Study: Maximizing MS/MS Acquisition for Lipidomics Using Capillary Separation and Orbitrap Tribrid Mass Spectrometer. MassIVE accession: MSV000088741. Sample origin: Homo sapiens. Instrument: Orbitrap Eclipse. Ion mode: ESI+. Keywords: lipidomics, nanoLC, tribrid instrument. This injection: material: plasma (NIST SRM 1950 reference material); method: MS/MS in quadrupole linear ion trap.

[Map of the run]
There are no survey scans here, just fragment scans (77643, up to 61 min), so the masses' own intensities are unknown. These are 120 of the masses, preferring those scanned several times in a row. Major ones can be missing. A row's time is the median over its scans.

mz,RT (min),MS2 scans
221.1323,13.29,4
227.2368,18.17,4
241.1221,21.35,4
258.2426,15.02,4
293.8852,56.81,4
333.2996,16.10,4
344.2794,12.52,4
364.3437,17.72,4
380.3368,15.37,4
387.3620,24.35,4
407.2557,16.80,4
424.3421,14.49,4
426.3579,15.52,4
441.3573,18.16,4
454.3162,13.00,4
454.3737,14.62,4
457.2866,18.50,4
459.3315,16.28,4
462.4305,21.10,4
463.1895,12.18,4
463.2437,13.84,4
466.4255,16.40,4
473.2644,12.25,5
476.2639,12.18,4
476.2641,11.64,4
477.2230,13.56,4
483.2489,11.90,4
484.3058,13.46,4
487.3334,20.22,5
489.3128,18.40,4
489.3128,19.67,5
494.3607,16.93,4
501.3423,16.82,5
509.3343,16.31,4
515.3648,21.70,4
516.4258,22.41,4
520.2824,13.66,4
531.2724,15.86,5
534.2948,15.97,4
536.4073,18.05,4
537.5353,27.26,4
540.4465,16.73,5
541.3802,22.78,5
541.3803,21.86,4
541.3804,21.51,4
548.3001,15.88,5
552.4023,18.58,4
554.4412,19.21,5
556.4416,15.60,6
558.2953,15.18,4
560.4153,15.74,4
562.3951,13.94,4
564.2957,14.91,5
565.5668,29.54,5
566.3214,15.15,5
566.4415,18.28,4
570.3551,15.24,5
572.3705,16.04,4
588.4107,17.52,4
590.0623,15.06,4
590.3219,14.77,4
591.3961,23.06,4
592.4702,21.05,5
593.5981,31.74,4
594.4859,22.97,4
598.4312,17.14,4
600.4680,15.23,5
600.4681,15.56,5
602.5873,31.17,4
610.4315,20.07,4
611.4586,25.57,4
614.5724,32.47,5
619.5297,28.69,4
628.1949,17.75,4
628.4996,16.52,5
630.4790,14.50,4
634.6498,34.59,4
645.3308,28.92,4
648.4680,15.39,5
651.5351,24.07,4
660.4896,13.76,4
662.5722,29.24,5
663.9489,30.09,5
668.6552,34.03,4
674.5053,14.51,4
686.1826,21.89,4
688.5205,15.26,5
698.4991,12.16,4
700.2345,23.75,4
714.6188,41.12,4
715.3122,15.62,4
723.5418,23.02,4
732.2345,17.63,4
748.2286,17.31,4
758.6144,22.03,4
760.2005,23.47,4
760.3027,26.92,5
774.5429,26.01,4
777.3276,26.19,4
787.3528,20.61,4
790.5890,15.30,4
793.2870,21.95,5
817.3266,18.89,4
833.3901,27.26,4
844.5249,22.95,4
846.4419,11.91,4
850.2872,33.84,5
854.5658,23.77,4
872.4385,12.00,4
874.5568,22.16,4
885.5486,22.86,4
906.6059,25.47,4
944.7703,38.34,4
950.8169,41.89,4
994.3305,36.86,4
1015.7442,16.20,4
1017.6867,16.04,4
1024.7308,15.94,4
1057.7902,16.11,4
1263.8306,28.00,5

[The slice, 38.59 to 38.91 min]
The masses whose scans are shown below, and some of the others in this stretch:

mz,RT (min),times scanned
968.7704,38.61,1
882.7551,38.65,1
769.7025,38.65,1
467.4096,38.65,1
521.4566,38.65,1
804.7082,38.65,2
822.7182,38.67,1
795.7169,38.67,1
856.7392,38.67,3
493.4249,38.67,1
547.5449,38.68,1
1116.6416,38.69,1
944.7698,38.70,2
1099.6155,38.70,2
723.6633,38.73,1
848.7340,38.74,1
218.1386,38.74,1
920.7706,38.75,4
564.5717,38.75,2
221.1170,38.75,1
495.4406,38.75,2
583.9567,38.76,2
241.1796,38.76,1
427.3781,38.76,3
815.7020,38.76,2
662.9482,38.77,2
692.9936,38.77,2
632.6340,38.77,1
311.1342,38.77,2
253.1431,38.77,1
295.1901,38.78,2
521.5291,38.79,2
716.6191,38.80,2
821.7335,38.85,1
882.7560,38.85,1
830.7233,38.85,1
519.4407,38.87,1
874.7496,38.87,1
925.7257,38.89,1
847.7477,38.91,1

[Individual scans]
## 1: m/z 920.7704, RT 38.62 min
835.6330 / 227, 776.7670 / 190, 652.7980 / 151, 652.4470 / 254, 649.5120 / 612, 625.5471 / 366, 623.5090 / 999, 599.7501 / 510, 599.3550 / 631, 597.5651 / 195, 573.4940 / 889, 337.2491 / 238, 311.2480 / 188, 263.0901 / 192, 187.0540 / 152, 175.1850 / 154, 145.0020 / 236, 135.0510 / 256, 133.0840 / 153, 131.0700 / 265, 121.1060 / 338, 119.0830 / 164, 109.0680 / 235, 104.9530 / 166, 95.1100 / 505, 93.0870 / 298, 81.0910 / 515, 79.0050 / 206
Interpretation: Composition C59H102NO6+; not identified further.

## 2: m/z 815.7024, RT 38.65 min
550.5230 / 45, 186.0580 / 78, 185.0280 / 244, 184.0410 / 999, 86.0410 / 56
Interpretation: Best ion formula, uncertain: C47H96N2O6P+. A better scan would help confirm this.

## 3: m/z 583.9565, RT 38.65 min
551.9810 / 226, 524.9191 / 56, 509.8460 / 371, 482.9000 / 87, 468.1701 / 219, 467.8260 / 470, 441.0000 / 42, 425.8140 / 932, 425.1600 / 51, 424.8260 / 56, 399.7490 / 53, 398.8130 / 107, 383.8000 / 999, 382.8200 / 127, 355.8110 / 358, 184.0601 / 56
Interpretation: Likely inorganic or metal-containing ion.

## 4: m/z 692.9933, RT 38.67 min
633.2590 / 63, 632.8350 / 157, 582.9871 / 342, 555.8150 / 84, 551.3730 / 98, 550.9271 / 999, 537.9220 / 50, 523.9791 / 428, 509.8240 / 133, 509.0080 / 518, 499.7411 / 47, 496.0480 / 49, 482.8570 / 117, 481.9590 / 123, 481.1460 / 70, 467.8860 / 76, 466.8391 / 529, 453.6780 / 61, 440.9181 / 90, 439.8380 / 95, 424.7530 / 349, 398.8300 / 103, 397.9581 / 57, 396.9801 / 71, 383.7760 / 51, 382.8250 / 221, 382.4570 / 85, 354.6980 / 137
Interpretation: Likely inorganic or metal-containing ion.

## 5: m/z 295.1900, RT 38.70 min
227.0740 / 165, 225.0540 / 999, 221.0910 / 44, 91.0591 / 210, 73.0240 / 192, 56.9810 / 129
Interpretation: Best ion formula, uncertain: C17H27O4+. This ion alone may not settle the call. Some main peaks are unassigned, so the spectrum may be mixed.

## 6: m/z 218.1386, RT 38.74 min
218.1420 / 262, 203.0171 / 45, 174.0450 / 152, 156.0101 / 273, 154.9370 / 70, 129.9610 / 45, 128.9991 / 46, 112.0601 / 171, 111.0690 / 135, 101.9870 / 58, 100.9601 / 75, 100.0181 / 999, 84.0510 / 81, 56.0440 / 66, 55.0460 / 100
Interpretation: Best ion formula, uncertain: C10H20NO4+.

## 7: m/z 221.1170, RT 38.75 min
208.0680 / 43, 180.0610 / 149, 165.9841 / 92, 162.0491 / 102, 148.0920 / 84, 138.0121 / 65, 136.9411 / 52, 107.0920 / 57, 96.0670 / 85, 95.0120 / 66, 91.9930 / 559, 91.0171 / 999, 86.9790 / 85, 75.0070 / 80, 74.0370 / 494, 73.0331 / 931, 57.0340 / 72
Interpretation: Best ion formula, uncertain: C13H17O3+. Some main peaks are unassigned, so the spectrum may be mixed.

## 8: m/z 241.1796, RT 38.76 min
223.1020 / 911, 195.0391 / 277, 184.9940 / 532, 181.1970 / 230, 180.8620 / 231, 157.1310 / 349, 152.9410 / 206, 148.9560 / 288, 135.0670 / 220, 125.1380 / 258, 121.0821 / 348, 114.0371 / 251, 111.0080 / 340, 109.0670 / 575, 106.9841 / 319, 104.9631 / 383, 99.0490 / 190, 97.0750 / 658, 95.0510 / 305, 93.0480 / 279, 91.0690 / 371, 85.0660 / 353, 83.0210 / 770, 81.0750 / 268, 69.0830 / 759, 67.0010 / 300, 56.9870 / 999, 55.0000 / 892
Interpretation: Unknown.

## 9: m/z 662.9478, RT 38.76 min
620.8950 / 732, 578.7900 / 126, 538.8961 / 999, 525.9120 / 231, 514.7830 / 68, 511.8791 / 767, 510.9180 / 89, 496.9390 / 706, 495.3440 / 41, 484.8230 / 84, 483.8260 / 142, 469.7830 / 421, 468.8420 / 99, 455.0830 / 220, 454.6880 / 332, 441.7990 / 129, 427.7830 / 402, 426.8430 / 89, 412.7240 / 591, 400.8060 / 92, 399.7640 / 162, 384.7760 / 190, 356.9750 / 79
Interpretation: Likely inorganic or metal-containing ion.

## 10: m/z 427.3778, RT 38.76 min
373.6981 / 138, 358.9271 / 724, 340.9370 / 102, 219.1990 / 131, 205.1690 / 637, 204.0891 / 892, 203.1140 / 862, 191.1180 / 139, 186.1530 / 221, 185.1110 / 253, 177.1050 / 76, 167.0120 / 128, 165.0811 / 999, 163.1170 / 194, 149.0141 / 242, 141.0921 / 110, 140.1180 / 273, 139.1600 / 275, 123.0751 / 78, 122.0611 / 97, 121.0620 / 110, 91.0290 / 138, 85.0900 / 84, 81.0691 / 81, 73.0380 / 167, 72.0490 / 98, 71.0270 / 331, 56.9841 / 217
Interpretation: Composition C26H51O4+; not identified further. A better scan would help confirm this. Some main peaks are unassigned, so the spectrum may be mixed.

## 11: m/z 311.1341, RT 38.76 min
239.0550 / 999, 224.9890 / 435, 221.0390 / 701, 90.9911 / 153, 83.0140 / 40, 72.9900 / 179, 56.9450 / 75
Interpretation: Likely siloxane background ion. A better scan would help confirm this.

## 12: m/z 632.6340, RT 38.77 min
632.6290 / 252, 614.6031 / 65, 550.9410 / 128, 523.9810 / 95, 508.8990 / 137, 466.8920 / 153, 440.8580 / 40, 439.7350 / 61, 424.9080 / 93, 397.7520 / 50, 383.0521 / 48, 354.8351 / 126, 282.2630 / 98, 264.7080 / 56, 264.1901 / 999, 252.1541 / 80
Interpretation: Likely inorganic or metal-containing ion.

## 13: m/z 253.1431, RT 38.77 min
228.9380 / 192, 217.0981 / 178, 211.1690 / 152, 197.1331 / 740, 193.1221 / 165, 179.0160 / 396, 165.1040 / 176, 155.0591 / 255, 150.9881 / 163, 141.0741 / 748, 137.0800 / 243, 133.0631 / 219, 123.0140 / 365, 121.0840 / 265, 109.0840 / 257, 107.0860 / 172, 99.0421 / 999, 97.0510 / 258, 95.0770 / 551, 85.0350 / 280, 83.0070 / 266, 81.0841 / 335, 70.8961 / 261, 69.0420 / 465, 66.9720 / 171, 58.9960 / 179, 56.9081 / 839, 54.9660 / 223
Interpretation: Mass differences fit C2H4O2 to 193.1221.

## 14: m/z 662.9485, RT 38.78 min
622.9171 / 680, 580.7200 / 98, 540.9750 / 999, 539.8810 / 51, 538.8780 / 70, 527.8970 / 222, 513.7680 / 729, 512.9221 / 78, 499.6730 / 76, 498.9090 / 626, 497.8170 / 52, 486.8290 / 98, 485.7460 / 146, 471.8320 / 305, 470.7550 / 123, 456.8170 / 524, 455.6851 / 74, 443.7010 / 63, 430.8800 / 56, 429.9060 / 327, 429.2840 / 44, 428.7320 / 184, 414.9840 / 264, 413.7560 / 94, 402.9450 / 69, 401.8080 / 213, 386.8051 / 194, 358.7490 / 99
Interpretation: Likely inorganic or metal-containing ion.

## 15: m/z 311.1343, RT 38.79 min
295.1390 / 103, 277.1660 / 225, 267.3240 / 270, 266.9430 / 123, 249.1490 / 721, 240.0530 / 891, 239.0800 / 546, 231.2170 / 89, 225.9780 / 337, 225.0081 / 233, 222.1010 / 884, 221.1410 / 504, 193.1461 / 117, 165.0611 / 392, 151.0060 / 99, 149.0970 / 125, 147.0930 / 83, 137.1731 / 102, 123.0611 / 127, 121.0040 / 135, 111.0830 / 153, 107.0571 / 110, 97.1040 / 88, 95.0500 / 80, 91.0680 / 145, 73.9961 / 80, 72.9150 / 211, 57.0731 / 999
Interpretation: Likely siloxane background ion. A better scan would help confirm this.

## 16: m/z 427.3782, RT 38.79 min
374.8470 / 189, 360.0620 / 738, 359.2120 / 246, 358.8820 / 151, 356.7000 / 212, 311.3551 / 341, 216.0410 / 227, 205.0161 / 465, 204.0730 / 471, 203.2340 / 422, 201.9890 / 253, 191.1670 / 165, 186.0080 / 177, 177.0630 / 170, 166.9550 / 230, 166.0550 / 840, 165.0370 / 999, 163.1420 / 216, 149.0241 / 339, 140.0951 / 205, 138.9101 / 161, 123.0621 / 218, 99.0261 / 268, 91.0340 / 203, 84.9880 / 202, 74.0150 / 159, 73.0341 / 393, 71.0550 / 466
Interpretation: Composition C26H51O4+; not identified further. A better scan would help confirm this. Some main peaks are unassigned, so the spectrum may be mixed.

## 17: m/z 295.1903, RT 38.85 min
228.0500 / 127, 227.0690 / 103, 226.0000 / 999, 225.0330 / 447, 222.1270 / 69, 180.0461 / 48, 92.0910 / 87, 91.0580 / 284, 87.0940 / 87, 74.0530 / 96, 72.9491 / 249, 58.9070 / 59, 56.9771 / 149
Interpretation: Likely siloxane background ion. A better scan would help confirm this.

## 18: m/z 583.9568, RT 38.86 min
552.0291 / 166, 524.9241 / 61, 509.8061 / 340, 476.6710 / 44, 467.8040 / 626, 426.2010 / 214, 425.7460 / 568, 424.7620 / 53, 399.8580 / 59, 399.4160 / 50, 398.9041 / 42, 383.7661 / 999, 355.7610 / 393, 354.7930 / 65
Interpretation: Likely inorganic or metal-containing ion.

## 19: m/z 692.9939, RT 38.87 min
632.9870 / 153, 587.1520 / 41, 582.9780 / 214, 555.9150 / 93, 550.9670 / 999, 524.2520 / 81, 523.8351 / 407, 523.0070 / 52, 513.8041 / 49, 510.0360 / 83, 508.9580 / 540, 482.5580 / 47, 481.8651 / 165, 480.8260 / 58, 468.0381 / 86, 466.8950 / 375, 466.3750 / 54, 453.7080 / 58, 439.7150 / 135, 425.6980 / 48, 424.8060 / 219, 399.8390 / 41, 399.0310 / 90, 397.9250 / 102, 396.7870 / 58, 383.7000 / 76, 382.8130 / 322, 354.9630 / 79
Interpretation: Likely inorganic or metal-containing ion.

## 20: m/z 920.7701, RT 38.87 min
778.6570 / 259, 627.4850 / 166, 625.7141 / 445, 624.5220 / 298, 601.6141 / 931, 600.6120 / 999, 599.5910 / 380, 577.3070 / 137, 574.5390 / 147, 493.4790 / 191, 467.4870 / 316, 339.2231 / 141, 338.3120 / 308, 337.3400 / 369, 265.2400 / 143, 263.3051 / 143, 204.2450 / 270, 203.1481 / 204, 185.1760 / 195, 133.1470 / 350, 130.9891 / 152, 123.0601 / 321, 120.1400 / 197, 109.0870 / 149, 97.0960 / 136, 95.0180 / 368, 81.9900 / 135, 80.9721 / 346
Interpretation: Best ion formula, uncertain: C59H102NO6+. Some main peaks are unassigned, so the spectrum may be mixed.

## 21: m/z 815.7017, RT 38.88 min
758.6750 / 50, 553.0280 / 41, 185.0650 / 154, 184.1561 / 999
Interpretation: Tentatively the lipid SM 42:1;O2 (C47H95N2O6P, [M+H]+). A better scan would help confirm this.
Peak formulas, by exact mass:
758.6750 C45H93NO5P+ loss of C2H3NO

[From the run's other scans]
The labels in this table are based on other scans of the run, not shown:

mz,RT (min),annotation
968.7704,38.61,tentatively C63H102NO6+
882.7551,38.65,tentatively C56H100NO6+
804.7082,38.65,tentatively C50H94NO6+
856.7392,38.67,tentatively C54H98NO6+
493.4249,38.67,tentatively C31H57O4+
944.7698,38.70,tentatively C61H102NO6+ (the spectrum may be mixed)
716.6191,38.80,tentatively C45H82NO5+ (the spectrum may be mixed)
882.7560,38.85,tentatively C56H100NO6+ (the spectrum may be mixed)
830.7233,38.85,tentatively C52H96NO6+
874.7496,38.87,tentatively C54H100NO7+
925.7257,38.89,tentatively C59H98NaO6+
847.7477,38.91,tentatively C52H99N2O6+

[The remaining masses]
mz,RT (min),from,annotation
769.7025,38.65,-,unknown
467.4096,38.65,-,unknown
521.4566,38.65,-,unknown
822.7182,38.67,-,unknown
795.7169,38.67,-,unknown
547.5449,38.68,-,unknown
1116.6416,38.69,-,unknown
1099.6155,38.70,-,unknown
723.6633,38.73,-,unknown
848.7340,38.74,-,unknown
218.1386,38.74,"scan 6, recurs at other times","tentatively C10H20NO4+ (perhaps background, or a peak's tail)"
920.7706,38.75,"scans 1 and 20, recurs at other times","probably C59H102NO6+ (perhaps background, or a peak's tail)"
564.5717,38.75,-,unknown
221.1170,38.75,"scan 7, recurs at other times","tentatively C13H17O3+ (the spectrum may be mixed) (perhaps background, or a peak's tail)"
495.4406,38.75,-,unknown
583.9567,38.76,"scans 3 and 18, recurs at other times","probably an inorganic or metal-containing ion (perhaps background, or a peak's tail)"
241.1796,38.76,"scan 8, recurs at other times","unknown (perhaps background, or a peak's tail)"
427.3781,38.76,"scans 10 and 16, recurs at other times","probably C26H51O4+ (the spectrum may be mixed) (perhaps background, or a peak's tail)"
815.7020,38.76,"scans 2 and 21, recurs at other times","tentatively SM 42:1;O2, C47H95N2O6P [M+H]+ (perhaps background, or a peak's tail)"
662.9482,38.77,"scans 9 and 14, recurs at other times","probably an inorganic or metal-containing ion (perhaps background, or a peak's tail)"
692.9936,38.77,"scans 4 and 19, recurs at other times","probably an inorganic or metal-containing ion (perhaps background, or a peak's tail)"
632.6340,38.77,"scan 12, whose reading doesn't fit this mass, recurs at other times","unknown (perhaps background, or a peak's tail)"
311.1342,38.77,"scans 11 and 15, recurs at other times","probably a siloxane background ion (perhaps background, or a peak's tail)"
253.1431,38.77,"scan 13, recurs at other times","unknown (perhaps background, or a peak's tail)"
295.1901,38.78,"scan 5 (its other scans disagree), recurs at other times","tentatively C17H27O4+ (the spectrum may be mixed) (perhaps background, or a peak's tail)"
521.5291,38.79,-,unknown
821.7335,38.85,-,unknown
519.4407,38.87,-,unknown